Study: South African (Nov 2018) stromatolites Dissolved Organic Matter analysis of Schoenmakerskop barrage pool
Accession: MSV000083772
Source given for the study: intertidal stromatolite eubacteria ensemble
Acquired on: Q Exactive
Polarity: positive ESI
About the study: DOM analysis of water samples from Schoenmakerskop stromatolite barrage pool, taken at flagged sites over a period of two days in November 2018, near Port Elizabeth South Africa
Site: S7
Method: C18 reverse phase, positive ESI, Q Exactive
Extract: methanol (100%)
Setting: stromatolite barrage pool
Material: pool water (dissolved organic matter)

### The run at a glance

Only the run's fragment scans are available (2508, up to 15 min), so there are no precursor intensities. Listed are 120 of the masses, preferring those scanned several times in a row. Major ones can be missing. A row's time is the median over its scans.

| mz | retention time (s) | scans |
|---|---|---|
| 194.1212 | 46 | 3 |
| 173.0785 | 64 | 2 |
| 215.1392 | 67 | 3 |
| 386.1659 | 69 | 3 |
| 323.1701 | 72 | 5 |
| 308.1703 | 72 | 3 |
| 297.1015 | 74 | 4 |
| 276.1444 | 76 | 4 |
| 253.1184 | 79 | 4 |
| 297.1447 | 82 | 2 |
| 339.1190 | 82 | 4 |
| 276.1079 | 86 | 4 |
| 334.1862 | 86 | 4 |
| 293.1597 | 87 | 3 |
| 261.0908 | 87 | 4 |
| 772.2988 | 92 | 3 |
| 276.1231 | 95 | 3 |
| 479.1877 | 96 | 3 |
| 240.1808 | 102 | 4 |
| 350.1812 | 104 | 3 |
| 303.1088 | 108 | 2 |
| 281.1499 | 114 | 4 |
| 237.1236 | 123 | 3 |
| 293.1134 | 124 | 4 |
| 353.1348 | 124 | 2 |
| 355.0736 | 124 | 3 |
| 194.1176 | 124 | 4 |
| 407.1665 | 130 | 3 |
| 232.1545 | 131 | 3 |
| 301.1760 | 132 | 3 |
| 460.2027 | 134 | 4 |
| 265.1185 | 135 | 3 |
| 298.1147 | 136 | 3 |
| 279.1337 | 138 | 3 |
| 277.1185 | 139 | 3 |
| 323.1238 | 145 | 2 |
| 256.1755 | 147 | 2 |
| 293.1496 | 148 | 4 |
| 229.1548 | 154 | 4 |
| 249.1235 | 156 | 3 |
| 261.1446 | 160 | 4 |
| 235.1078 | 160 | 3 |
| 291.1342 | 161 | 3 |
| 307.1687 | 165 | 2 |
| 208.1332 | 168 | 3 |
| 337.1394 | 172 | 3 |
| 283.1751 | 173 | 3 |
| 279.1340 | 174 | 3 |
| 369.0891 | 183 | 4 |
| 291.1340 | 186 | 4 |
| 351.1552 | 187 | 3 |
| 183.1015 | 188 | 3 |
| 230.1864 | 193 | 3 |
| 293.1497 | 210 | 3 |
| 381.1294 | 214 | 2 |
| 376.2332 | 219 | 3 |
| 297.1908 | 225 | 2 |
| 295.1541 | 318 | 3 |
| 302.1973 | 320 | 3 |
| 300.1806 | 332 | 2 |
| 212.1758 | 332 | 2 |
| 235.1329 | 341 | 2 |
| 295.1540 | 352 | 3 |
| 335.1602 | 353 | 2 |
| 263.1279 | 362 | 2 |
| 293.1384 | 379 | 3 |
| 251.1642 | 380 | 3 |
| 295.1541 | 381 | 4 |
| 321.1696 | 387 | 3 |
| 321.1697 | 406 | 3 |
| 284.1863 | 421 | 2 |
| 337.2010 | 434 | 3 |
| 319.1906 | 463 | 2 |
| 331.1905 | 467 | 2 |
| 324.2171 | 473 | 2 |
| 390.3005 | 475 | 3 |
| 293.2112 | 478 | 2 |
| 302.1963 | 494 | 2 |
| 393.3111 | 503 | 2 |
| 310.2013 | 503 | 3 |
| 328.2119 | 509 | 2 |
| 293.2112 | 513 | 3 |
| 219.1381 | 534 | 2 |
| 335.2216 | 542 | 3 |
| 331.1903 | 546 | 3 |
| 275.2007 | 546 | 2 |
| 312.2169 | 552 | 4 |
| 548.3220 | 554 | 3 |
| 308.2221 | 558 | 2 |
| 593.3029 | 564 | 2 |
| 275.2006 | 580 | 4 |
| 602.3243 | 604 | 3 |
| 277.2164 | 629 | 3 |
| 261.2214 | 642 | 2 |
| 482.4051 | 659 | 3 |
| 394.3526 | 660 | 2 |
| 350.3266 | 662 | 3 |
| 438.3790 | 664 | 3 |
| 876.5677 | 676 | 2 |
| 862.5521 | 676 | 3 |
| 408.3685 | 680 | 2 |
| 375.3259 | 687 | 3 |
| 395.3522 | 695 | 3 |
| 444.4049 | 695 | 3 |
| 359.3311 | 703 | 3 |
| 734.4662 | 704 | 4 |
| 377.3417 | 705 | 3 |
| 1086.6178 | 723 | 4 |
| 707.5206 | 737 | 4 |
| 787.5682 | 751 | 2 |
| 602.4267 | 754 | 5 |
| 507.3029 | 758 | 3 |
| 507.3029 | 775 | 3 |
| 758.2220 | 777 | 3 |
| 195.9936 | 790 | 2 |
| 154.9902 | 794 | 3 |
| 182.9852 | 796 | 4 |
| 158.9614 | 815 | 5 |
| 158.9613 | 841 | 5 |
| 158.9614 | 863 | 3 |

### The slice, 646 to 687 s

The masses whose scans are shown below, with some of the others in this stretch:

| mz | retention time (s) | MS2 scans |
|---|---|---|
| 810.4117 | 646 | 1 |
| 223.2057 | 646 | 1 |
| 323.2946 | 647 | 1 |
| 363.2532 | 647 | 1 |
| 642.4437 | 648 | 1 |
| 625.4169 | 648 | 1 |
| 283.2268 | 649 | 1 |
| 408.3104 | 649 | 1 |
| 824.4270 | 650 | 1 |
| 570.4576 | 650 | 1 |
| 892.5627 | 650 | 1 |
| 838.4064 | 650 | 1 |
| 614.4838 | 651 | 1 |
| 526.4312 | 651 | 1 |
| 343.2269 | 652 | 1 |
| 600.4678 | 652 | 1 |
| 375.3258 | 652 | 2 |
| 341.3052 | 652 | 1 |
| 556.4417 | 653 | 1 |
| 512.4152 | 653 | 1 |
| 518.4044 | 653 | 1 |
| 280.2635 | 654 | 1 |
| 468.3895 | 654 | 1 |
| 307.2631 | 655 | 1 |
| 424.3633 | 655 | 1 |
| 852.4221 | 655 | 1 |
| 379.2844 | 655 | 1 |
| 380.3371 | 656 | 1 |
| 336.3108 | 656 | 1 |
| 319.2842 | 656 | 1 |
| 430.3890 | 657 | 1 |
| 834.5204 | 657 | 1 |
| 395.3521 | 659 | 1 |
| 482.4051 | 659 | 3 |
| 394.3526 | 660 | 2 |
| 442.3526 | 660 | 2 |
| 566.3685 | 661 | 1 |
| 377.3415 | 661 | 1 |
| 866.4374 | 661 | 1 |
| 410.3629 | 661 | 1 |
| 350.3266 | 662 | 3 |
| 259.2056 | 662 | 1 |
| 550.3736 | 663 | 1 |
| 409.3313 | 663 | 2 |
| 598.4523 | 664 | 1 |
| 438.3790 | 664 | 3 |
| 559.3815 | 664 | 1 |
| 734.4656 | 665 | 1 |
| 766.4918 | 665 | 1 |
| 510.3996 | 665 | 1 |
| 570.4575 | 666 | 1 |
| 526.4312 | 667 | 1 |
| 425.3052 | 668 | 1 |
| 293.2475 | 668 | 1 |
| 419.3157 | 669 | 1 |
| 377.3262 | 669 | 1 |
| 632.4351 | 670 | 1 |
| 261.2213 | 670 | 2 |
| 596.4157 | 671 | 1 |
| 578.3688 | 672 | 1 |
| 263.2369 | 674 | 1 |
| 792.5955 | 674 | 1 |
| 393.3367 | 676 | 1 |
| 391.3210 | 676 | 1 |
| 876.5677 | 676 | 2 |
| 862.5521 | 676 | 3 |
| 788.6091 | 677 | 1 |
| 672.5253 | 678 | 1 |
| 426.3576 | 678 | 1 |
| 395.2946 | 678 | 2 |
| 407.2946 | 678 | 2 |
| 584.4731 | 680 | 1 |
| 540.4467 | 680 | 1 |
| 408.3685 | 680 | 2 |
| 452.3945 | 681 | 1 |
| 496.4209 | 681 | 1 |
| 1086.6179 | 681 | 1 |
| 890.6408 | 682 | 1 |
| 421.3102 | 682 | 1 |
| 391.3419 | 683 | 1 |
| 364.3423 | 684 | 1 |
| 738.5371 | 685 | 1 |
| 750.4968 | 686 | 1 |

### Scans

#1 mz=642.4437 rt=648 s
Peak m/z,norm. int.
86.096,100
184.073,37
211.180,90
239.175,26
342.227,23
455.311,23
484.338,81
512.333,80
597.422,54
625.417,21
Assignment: Mass differences fit NH3 to 625.417, CH3NO to 597.422. Fragments with one fitting formula: 86.096 C5H12N+. No formula scored well. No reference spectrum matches.

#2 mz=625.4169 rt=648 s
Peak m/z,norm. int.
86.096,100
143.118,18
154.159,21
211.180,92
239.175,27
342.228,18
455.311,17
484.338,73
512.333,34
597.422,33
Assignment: Likely formula C32H56N4O8 ([M+H]+, ion C32H57N4O8+). Confidence 1.00.
Peak formulas, by exact mass:
  597.422 = C31H57N4O7+ (CO lost)
  512.333 = C26H46N3O7+
  484.338 = C25H46N3O6+
  455.311 = C24H43N2O6+
  342.228 = C18H32NO5+
  239.175 = C13H23N2O2+
  211.180 = C12H23N2O+
  154.159 = C10H20N+
  143.118 = C7H15N2O+
  86.096 = C5H12N+

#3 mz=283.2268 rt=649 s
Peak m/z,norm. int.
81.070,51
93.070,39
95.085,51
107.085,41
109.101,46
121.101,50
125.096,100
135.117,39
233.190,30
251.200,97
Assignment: Tentatively the lipid FA 16:2;O methyl ester (C17H30O3, [M+H]+). Confidence 0.82.
Peak formulas, by exact mass:
  251.200 = C16H27O2+ (CH4O lost)
  233.190 = C16H25O+
  135.117 = C10H15+
  125.096 = C8H13O+
  109.101 = C8H13+
  107.085 = C8H11+
  95.085 = C7H11+
  93.070 = C7H9+
  81.070 = C6H9+

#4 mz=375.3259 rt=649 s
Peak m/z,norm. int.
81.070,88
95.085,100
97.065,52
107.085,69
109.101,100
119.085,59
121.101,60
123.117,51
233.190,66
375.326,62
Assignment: Ion formula C25H43O2+; adduct and structure open. Confidence 1.00.
Peak formulas, by exact mass:
  375.326 = precursor
  233.190 = C16H25O+
  123.117 = C9H15+
  119.085 = C9H11+
  109.101 = C8H13+
  107.085 = C8H11+
  97.065 = C6H9O+
  95.085 = C7H11+
  81.070 = C6H9+

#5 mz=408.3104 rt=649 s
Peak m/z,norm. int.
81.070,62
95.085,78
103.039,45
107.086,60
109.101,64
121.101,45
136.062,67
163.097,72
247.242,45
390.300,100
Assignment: Ion formula C24H42NO4+; adduct and structure open. Confidence 0.99.
Peak formulas, by exact mass:
  390.300 = C24H40NO3+ (H2O lost)
  247.242 = C18H31+
  163.097 = C7H15O4+
  109.101 = C8H13+
  107.086 = C8H11+
  103.039 = C4H7O3+
  95.085 = C7H11+
  81.070 = C6H9+

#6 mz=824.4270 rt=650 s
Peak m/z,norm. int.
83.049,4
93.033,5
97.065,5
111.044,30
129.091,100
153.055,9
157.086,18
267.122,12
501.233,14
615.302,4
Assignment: Likely formula C38H62O18 ([M+NH4]+, ion C38H66NO18+). Confidence 0.88.
Peak formulas, by exact mass:
  615.302 = C30H47O13+
  501.233 = C24H37O11+
  267.122 = C14H19O5+
  157.086 = C8H13O3+
  153.055 = C8H9O3+
  129.091 = C7H13O2+
  111.044 = C6H7O2+
  97.065 = C6H9O+
  93.033 = C6H5O+

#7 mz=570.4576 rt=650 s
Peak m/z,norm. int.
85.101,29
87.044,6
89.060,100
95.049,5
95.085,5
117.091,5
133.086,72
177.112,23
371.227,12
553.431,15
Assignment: Likely formula C29H60O9 ([M+NH4]+, ion C29H64NO9+). Confidence 0.96.
Peak formulas, by exact mass:
  553.431 = C29H61O9+ (NH3 lost)
  371.227 = C16H35O9+
  177.112 = C8H17O4+
  117.091 = C6H13O2+
  95.085 = C7H11+
  95.049 = C6H7O+
  89.060 = C4H9O2+
  87.044 = C4H7O2+
  85.101 = C6H13+

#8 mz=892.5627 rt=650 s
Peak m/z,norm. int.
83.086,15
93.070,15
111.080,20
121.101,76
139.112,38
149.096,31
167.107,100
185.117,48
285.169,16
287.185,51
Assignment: Fragments with one fitting formula: 167.107 C10H15O2+, 149.096 C10H13O+, 139.112 C9H15O+, 111.080 C7H11O+, 93.070 C7H9+, 83.086 C6H11+. No formula scored well. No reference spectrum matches.

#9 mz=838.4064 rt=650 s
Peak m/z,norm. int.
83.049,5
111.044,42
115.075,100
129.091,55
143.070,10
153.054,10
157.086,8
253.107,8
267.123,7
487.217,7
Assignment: Tentative composition C38H64NO19+. Confidence 0.56.
Peak formulas, by exact mass:
  487.217 = C23H35O11+
  267.123 = C14H19O5+
  253.107 = C13H17O5+
  157.086 = C8H13O3+
  153.054 = C8H9O3+
  143.070 = C7H11O3+
  129.091 = C7H13O2+
  115.075 = C6H11O2+
  111.044 = C6H7O2+
  83.049 = C5H7O+

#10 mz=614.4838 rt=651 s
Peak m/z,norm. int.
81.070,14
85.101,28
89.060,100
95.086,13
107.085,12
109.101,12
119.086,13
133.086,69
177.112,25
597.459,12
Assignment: Likely formula C31H64O10 ([M+NH4]+, ion C31H68NO10+). Confidence 0.81.
Structure candidates for C31H64O10 [M+NH4]+, most likely first:
  CCCCCCCCCCCCCOCCOCCOCCOCCOCCOCCOCCOCCOCCO: 18%
  CC(C)CCCCCCCCCCOCCOCCOCCOCCOCCOCCOCCOCCOCCO: 7%
  none of these: 75%
Peak formulas, by exact mass:
  177.112 = C8H17O4+
  119.086 = C9H11+
  109.101 = C8H13+
  107.085 = C8H11+
  95.086 = C7H11+
  89.060 = C4H9O2+
  85.101 = C6H13+
  81.070 = C6H9+

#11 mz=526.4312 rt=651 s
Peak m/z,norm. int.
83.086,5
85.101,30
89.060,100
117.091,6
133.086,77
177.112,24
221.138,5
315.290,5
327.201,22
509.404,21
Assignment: Likely formula C27H56O8 ([M+NH4]+, ion C27H60NO8+). Confidence 0.94. Likely class: Organooxygen compounds.
Structure candidates for C27H56O8 [M+NH4]+, most likely first:
  CCCCCCCCCCCCCOCCOCCOCCOCCOCCOCCOCCO: 19%
  CCCCCCCCCCCC(C)OCCOCCOCCOCCOCCOCCOCCO (in silico): 10%
  none of these: 71%
Peak formulas, by exact mass:
  509.404 = C27H57O8+ (NH3 lost)
  327.201 = C14H31O8+
  117.091 = C6H13O2+
  85.101 = C6H13+
  83.086 = C6H11+

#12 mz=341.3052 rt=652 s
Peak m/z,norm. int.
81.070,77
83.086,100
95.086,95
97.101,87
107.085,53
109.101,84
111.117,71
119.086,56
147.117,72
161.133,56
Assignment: Ion formula C21H41O3+; adduct and structure open. This scan alone may not settle the call. Confidence 0.98.
Peak formulas, by exact mass:
  161.133 = C12H17+
  147.117 = C11H15+
  119.086 = C9H11+
  111.117 = C8H15+
  109.101 = C8H13+
  107.085 = C8H11+
  97.101 = C7H13+
  95.086 = C7H11+
  83.086 = C6H11+
  81.070 = C6H9+

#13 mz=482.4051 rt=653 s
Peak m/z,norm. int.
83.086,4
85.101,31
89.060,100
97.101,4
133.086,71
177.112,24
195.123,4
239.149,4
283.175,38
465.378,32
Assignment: Likely formula C25H52O7 ([M+NH4]+, ion C25H56NO7+). Confidence 0.98.
Peak formulas, by exact mass:
  465.378 = C25H53O7+ (NH3 lost)
  283.175 = C12H27O7+
  239.149 = C10H23O6+
  85.101 = C6H13+

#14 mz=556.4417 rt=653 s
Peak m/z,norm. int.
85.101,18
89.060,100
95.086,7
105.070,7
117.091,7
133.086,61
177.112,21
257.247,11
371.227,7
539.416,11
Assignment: [M+NH4]+ of C28H58O9; a weak lead is Octaethylene glycol monododecyl ether, CCCCCCCCCCCCOCCOCCOCCOCCOCCOCCOCCOCCO or something close to it. Confidence 0.53.
Structure candidates for C28H58O9 [M+NH4]+, most likely first:
  Octaethylene glycol monododecyl ether, CCCCCCCCCCCCOCCOCCOCCOCCOCCOCCOCCOCCO: 39%
  none of these: 61%
Peak formulas, by exact mass:
  539.416 = C28H59O9+ (NH3 lost)
  371.227 = C16H35O9+
  257.247 = C16H33O2+
  177.112 = C8H17O4+
  117.091 = C6H13O2+
  105.070 = C8H9+
  95.086 = C7H11+
  89.060 = C4H9O2+
  85.101 = C6H13+

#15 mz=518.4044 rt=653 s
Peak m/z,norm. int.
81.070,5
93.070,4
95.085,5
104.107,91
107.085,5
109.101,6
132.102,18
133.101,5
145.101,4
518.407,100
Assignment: [M+H]+ of C28H55NO7; a weak lead is LDGCC 18:0, CCCCCCCCCCCCCCCCCC(=O)OCC(O)COC(OCC[N+](C)(C)C)C(=O)[O-] or something close to it. Confidence 0.55.
Peak formulas, by exact mass:
  518.407 = precursor
  132.102 = C6H14NO2+
  109.101 = C8H13+
  107.085 = C8H11+
  104.107 = C5H14NO+
  95.085 = C7H11+
  93.070 = C7H9+
  81.070 = C6H9+

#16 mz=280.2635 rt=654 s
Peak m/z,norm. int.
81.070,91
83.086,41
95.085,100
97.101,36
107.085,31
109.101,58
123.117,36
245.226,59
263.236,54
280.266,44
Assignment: Probably FA 18:2 amide, C18H33NO, as [M+H]+. Confidence 0.78.
Peak formulas, by exact mass:
  280.266 = precursor
  263.236 = C18H31O+ (NH3 lost)
  245.226 = C18H29+ (H2O + NH3 lost)
  123.117 = C9H15+
  109.101 = C8H13+
  107.085 = C8H11+
  97.101 = C7H13+
  95.085 = C7H11+
  83.086 = C6H11+
  81.070 = C6H9+

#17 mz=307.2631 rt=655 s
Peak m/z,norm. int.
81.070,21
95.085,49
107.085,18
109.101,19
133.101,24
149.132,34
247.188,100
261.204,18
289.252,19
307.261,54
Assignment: Likely formula C20H34O2 ([M+H]+, ion C20H35O2+). Confidence 0.79.
Peak formulas, by exact mass:
  307.261 = precursor
  289.252 = C20H33O+ (H2O lost)
  149.132 = C11H17+
  109.101 = C8H13+
  107.085 = C8H11+
  95.085 = C7H11+
  81.070 = C6H9+

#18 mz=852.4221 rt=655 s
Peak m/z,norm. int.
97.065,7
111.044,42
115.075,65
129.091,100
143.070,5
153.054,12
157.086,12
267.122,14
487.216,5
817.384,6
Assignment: Fragments with one fitting formula: 157.086 C8H13O3+, 153.054 C8H9O3+, 143.070 C7H11O3+, 129.091 C7H13O2+, 115.075 C6H11O2+, 111.044 C6H7O2+, 97.065 C6H9O+. No formula scored well. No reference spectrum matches.

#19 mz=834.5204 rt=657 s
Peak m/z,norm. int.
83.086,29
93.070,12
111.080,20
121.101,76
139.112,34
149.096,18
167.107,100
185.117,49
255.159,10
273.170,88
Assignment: Likely formula C42H72O15 ([M+NH4]+, ion C42H76NO15+). Confidence 0.82.
Peak formulas, by exact mass:
  273.170 = C14H25O5+
  255.159 = C14H23O4+
  185.117 = C10H17O3+
  167.107 = C10H15O2+
  149.096 = C10H13O+
  139.112 = C9H15O+
  111.080 = C7H11O+
  93.070 = C7H9+
  83.086 = C6H11+

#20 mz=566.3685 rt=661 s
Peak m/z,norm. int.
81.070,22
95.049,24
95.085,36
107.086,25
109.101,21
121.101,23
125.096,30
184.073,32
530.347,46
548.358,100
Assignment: Precursor ion composition C31H52NO8+; no structure assigned.
Peak formulas, by exact mass:
  548.358 = C31H50NO7+ (H2O lost)
  530.347 = C31H48NO6+ (2 H2O lost)
  125.096 = C8H13O+
  109.101 = C8H13+
  107.086 = C8H11+
  95.085 = C7H11+
  95.049 = C6H7O+
  81.070 = C6H9+

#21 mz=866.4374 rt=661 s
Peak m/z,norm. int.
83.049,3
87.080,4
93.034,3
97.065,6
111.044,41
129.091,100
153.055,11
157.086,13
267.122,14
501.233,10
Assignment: Fragments with one fitting formula: 157.086 C8H13O3+, 153.055 C8H9O3+, 129.091 C7H13O2+, 111.044 C6H7O2+, 97.065 C6H9O+. No formula scored well. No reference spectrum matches.

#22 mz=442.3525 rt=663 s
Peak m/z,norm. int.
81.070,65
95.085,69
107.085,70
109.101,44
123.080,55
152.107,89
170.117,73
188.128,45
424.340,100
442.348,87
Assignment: Fragments with one fitting formula: 170.117 C9H16NO2+, 152.107 C9H14NO+, 109.101 C8H13+, 107.085 C8H11+, 95.085 C7H11+, 81.070 C6H9+. No formula scored well. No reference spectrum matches.

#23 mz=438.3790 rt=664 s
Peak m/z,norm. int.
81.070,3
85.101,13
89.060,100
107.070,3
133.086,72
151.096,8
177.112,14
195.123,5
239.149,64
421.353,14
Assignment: Likely formula C23H48O6 ([M+NH4]+, ion C23H52NO6+). Confidence 0.97. Likely class: Organooxygen compounds.
Peak formulas, by exact mass:
  421.353 = C23H49O6+ (NH3 lost)
  239.149 = C10H23O6+
  195.123 = C8H19O5+
  151.096 = C6H15O4+
  85.101 = C6H13+

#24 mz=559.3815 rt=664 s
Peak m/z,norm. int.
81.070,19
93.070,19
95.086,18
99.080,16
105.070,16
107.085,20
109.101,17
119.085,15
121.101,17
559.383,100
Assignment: Likely formula C28H56O9 ([M+Na]+, ion C28H56NaO9+). Another ion of the same compound would help confirm this. Confidence 0.81.
Peak formulas, by exact mass:
  559.383 = precursor
  119.085 = C9H11+
  109.101 = C8H13+
  107.085 = C8H11+
  105.070 = C8H9+
  99.080 = C6H11O+
  95.086 = C7H11+
  93.070 = C7H9+
  81.070 = C6H9+

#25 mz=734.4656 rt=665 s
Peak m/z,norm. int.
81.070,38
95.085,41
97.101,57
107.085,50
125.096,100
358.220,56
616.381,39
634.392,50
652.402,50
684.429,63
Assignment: Fragments with one fitting formula: 125.096 C8H13O+, 107.085 C8H11+, 97.101 C7H13+, 95.085 C7H11+, 81.070 C6H9+. Candidate ion formulas, none certain: C41H68NO8S+, score 0.09. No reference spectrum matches.

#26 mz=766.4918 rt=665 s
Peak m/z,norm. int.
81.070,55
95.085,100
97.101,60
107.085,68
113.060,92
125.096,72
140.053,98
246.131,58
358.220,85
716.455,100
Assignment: Fragments with one fitting formula: 125.096 C8H13O+, 113.060 C6H9O2+, 107.085 C8H11+, 97.101 C7H13+, 95.085 C7H11+, 81.070 C6H9+. No formula scored well. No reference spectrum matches.

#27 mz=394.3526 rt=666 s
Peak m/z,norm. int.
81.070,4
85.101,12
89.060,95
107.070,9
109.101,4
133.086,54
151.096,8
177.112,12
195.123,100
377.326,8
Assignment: Likely formula C21H44O5 ([M+NH4]+, ion C21H48NO5+). Confidence 0.96.
Structure candidates for C21H44O5 [M+NH4]+, most likely first:
  2-[2-[2-(2-tridecoxyethoxy)ethoxy]ethoxy]ethanol, CCCCCCCCCCCCCOCCOCCOCCOCCO: 13%
  2-[2-[2-(2-tridecan-7-yloxyethoxy)ethoxy]ethoxy]ethanol, CCCCCCC(CCCCCC)OCCOCCOCCOCCO: 6%
  CCCCCCCCCCCC(C)OCCOCCOCCOCCO (in silico): 4%
  none of these: 77%
Peak formulas, by exact mass:
  377.326 = C21H45O5+ (NH3 lost)
  195.123 = C8H19O5+
  151.096 = C6H15O4+
  109.101 = C8H13+
  107.070 = C4H11O3+
  85.101 = C6H13+

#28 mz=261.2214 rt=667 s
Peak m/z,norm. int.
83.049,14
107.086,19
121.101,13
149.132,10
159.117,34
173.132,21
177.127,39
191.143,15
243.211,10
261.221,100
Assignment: Ion formula C18H29O+; adduct and structure open. Confidence 1.00.
Peak formulas, by exact mass:
  261.221 = precursor
  243.211 = C18H27+ (H2O lost)
  191.143 = C13H19O+ (C5H10 lost)
  177.127 = C12H17O+ (C6H12 lost)
  173.132 = C13H17+ (C5H12O lost)
  159.117 = C12H15+
  149.132 = C11H17+
  107.086 = C8H11+
  83.049 = C5H7O+

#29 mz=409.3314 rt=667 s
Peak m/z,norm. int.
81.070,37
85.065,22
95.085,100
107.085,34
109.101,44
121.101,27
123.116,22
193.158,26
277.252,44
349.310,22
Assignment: Ion formula C25H45O4+; adduct and structure open. Confidence 0.99.
Peak formulas, by exact mass:
  349.310 = C23H41O2+ (C2H4O2 lost)
  277.252 = C19H33O+
  193.158 = C13H21O+
  123.116 = C9H15+
  109.101 = C8H13+
  107.085 = C8H11+
  95.085 = C7H11+
  85.065 = C5H9O+
  81.070 = C6H9+

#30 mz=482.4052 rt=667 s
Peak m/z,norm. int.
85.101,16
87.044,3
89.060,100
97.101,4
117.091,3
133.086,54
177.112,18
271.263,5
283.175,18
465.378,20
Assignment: Likely formula C25H52O7 ([M+NH4]+, ion C25H56NO7+). Confidence 0.99.
Peak formulas, by exact mass:
  465.378 = C25H53O7+ (NH3 lost)
  283.175 = C12H27O7+
  85.101 = C6H13+

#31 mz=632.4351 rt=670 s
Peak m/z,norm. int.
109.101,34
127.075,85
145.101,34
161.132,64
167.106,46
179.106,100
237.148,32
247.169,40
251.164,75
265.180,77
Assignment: Fragments with one fitting formula: 161.132 C12H17+, 127.075 C7H11O2+, 109.101 C8H13+. Candidate ion formulas, none certain: C33H62NO10+, score 0.18. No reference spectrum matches.

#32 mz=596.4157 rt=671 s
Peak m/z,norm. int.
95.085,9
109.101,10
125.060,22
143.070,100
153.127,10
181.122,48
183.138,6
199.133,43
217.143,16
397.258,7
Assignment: Likely formula C33H54O8 ([M+NH4]+, ion C33H58NO8+). Confidence 0.86.
Peak formulas, by exact mass:
  397.258 = C22H37O6+
  217.143 = C11H21O4+
  199.133 = C11H19O3+
  183.138 = C11H19O2+
  181.122 = C11H17O2+
  153.127 = C10H17O+
  143.070 = C7H11O3+
  125.060 = C7H9O2+
  109.101 = C8H13+
  95.085 = C7H11+

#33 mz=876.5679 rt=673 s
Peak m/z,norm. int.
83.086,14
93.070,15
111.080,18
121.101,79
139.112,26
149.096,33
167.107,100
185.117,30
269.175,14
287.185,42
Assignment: Tentative composition C45H82NO15+. Confidence 0.82.
Peak formulas, by exact mass:
  287.185 = C15H27O5+
  269.175 = C15H25O4+
  185.117 = C10H17O3+
  167.107 = C10H15O2+
  149.096 = C10H13O+
  139.112 = C9H15O+
  111.080 = C7H11O+
  93.070 = C7H9+
  83.086 = C6H11+

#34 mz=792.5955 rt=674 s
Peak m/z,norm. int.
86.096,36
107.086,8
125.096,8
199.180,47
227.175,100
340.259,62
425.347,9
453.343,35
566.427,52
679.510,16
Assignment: Tentative composition C42H78N7O7+. Confidence 0.61.
Structure candidates for C42H77N7O7 [M+H]+, most likely first:
  CC(C)CC1NC(=O)C(CC(C)C)NC(=O)C(CC(C)C)NC(=O)C(CC(C)C)NC(=O)C(CC(C)C)NC(=O)C(CC(C)C)NC(=O)C(CC(C)C)NC1=O (in silico): 14%
  none of these: 86%
Peak formulas, by exact mass:
  679.510 = C36H67N6O6+
  566.427 = C30H56N5O5+
  453.343 = C24H45N4O4+
  340.259 = C18H34N3O3+
  227.175 = C12H23N2O2+
  199.180 = C11H23N2O+
  125.096 = C8H13O+
  107.086 = C8H11+
  86.096 = C5H12N+

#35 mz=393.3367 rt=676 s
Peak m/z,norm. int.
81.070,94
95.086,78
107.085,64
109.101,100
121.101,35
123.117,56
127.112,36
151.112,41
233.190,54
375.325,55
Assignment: Ion formula C25H45O3+; adduct and structure open. Confidence 0.99.
Peak formulas, by exact mass:
  375.325 = C25H43O2+ (H2O lost)
  233.190 = C16H25O+
  151.112 = C10H15O+
  127.112 = C8H15O+
  123.117 = C9H15+
  109.101 = C8H13+
  107.085 = C8H11+
  95.086 = C7H11+
  81.070 = C6H9+

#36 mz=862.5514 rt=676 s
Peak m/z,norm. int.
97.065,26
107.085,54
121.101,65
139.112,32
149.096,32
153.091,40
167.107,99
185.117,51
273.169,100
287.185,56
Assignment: Ion formula C44H80NO15+; adduct and structure open. Confidence 0.93.
Peak formulas, by exact mass:
  287.185 = C15H27O5+
  273.169 = C14H25O5+
  185.117 = C10H17O3+
  167.107 = C10H15O2+
  153.091 = C9H13O2+
  149.096 = C10H13O+
  139.112 = C9H15O+
  107.085 = C8H11+
  97.065 = C6H9O+

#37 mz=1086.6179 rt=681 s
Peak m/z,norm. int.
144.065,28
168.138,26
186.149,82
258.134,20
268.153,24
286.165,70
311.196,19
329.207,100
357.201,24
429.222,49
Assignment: Likely formula C51H84N6O18 ([M+NH4]+, ion C51H88N7O18+). Confidence 0.71.
Peak formulas, by exact mass:
  329.207 = C16H29N2O5+
  311.196 = C16H27N2O4+
  286.165 = C14H24NO5+
  268.153 = C14H22NO4+
  186.149 = C10H20NO2+
  168.138 = C10H18NO+
  144.065 = C6H10NO3+

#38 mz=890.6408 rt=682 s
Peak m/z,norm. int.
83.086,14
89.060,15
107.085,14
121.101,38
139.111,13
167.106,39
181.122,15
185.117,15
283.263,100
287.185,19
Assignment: Fragments with one fitting formula: 139.111 C9H15O+, 107.085 C8H11+, 89.060 C4H9O2+, 83.086 C6H11+. No formula scored well. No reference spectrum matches.

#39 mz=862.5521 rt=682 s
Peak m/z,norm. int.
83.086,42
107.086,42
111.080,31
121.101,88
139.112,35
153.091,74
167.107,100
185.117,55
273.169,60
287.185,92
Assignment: Ion formula C44H80NO15+; adduct and structure open. Confidence 0.93.
Peak formulas, by exact mass:
  287.185 = C15H27O5+
  273.169 = C14H25O5+
  185.117 = C10H17O3+
  167.107 = C10H15O2+
  153.091 = C9H13O2+
  139.112 = C9H15O+
  111.080 = C7H11O+
  107.086 = C8H11+
  83.086 = C6H11+

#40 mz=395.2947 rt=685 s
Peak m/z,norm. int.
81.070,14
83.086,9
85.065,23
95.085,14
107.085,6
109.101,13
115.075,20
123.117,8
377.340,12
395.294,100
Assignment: Ion formula C27H39O2+; adduct and structure open. Confidence 0.99.
Structure candidates for C27H40O3 [M+H-H2O]+, most likely first:
  CC(C)CCCC(C)C1CCC2(O)C3=CC(=O)C4=CC(=O)CCC4(C)C3CCC12C: 18%
  CC(C)CCCC(C)C1CC(=O)C2=C3C(=O)CC4CC(=O)CCC4(C)C3CCC21C: 4%
  none of these: 78%
Peak formulas, by exact mass:
  395.294 = precursor
  123.117 = C9H15+
  115.075 = C6H11O2+
  109.101 = C8H13+
  107.085 = C8H11+
  95.085 = C7H11+
  85.065 = C5H9O+
  83.086 = C6H11+
  81.070 = C6H9+

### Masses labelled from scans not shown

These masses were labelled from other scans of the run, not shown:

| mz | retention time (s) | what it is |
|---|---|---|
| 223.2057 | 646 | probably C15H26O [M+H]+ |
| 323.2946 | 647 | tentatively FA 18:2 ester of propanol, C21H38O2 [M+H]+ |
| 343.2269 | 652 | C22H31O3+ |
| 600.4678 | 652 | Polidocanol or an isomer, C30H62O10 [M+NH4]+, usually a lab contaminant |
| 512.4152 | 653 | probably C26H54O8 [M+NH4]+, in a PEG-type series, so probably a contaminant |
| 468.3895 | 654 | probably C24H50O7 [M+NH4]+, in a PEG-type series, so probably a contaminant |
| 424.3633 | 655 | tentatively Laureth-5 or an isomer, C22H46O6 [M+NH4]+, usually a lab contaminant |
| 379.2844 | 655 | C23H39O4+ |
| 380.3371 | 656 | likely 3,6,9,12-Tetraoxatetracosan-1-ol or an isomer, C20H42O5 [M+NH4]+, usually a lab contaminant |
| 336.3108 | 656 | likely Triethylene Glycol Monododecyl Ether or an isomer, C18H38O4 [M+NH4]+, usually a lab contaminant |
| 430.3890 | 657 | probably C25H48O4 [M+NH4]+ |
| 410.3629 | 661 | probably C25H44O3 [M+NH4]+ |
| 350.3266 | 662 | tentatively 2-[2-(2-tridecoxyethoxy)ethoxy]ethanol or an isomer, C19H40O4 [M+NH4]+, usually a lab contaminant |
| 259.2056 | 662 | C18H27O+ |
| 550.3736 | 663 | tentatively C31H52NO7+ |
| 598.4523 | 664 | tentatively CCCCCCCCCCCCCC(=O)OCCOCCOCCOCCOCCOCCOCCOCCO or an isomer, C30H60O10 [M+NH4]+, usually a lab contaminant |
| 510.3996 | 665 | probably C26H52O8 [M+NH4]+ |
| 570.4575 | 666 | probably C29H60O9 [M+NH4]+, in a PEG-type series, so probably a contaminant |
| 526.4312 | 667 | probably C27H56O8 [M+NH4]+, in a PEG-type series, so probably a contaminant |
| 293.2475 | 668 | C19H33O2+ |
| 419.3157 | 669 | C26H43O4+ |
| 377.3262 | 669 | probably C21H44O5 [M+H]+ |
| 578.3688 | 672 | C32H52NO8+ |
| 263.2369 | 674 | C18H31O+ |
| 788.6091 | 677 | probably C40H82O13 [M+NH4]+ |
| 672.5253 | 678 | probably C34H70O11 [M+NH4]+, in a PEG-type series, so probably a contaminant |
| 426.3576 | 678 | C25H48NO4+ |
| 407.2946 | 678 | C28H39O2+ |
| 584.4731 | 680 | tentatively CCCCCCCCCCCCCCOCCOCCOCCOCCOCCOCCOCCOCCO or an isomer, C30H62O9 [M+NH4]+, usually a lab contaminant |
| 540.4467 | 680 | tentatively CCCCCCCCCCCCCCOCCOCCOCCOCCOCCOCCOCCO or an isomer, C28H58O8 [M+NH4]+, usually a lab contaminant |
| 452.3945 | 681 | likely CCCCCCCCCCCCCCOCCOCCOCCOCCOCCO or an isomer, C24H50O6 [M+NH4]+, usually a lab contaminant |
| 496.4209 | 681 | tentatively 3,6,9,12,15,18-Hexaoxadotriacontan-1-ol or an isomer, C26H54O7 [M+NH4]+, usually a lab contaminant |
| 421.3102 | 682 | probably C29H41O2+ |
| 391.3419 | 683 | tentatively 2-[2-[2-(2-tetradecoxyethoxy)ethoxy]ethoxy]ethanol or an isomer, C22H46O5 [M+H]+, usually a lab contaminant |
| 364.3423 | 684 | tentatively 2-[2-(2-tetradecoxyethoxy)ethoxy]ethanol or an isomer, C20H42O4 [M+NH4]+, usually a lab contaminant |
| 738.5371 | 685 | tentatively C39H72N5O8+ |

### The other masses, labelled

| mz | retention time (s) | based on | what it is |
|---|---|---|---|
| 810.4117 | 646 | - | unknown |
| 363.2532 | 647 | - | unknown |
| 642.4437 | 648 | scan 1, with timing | probably [M+NH4]+ of the molecule that gives 625.4169 (C32H56N4O8) |
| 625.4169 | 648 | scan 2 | probably C32H56N4O8 [M+H]+ |
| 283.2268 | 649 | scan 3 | tentatively FA 16:2;O methyl ester, C17H30O3 [M+H]+ |
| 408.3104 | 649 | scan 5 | C24H42NO4+ |
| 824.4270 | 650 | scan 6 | probably C38H62O18 [M+NH4]+ |
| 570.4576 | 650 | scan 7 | probably C29H60O9 [M+NH4]+, in a PEG-type series, so probably a contaminant |
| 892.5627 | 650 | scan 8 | unknown |
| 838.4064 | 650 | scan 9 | tentatively C38H64NO19+ |
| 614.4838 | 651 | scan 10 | probably C31H64O10 [M+NH4]+, in a PEG-type series, so probably a contaminant |
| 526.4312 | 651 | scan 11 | probably C27H56O8 [M+NH4]+, in a PEG-type series, so probably a contaminant |
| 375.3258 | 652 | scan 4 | C25H43O2+ |
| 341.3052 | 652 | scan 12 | probably C21H41O3+ |
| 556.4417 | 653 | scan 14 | tentatively Octaethylene glycol monododecyl ether or an isomer, C28H58O9 [M+NH4]+, usually a lab contaminant |
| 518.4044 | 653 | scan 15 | tentatively LDGCC 18:0 or an isomer, C28H55NO7 [M+H]+ |
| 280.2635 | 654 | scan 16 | likely FA 18:2 amide, C18H33NO [M+H]+ |
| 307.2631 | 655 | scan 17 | probably C20H34O2 [M+H]+ |
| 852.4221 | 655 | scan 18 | unknown |
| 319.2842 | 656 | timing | probably [M+H]+ of the molecule that gives 336.3108 (likely Triethylene Glycol Monododecyl Ether or an isomer), usually a lab contaminant |
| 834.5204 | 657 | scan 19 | probably C42H72O15 [M+NH4]+ |
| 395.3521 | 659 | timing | probably [M+H-H2O]+ of the molecule that gives 430.3890 (C25H48O4) |
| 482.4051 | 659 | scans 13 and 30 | probably C25H52O7 [M+NH4]+, in a PEG-type series, so probably a contaminant |
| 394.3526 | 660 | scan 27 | probably C21H44O5 [M+NH4]+, in a PEG-type series, so probably a contaminant |
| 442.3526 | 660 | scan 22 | unknown |
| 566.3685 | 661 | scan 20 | C31H52NO8+ |
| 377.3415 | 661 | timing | probably [M+H-2H2O]+ of the molecule that gives 430.3890 (C25H48O4) |
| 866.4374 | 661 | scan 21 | unknown |
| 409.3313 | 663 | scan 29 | C25H45O4+ |
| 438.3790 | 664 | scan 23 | probably C23H48O6 [M+NH4]+, in a PEG-type series, so probably a contaminant |
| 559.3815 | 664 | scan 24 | probably C28H56O9 [M+Na]+ |
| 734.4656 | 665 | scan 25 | unknown |
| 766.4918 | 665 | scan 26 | unknown |
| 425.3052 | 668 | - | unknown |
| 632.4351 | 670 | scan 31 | unknown |
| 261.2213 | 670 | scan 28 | C18H29O+ |
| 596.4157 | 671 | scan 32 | probably C33H54O8 [M+NH4]+ |
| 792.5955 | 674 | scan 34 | tentatively C42H78N7O7+ |
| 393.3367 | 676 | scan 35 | C25H45O3+ |
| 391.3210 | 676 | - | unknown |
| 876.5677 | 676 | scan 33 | tentatively C45H82NO15+ |
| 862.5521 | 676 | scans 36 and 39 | C44H80NO15+ |
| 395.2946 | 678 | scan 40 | C27H39O2+ |
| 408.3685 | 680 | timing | probably [M+NH4]+ of the molecule that gives 391.3419 (C22H46O5), usually a lab contaminant |
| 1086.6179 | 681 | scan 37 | probably C51H84N6O18 [M+NH4]+ |
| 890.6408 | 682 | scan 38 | unknown |
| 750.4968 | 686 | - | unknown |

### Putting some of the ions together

- At 648 s, 2 masses probably come from one molecule, C32H56N4O8: 625.4169 [M+H]+ and 642.4437 [M+NH4]+.
- At 656 s, 2 masses probably come from one molecule, likely Triethylene Glycol Monododecyl Ether or an isomer (C18H38O4), usually a lab contaminant: 336.3108 [M+NH4]+ and 319.2842 [M+H]+.
- At 657 s, 3 masses probably come from one molecule, C25H48O4: 430.3890 [M+NH4]+, 395.3521 [M+H-H2O]+ and 377.3415 [M+H-2H2O]+.
- At 683 s, 2 masses probably come from one molecule, tentatively 2-[2-[2-(2-tetradecoxyethoxy)ethoxy]ethoxy]ethanol or an isomer (C22H46O5), usually a lab contaminant: 391.3419 [M+H]+ and 408.3685 [M+NH4]+.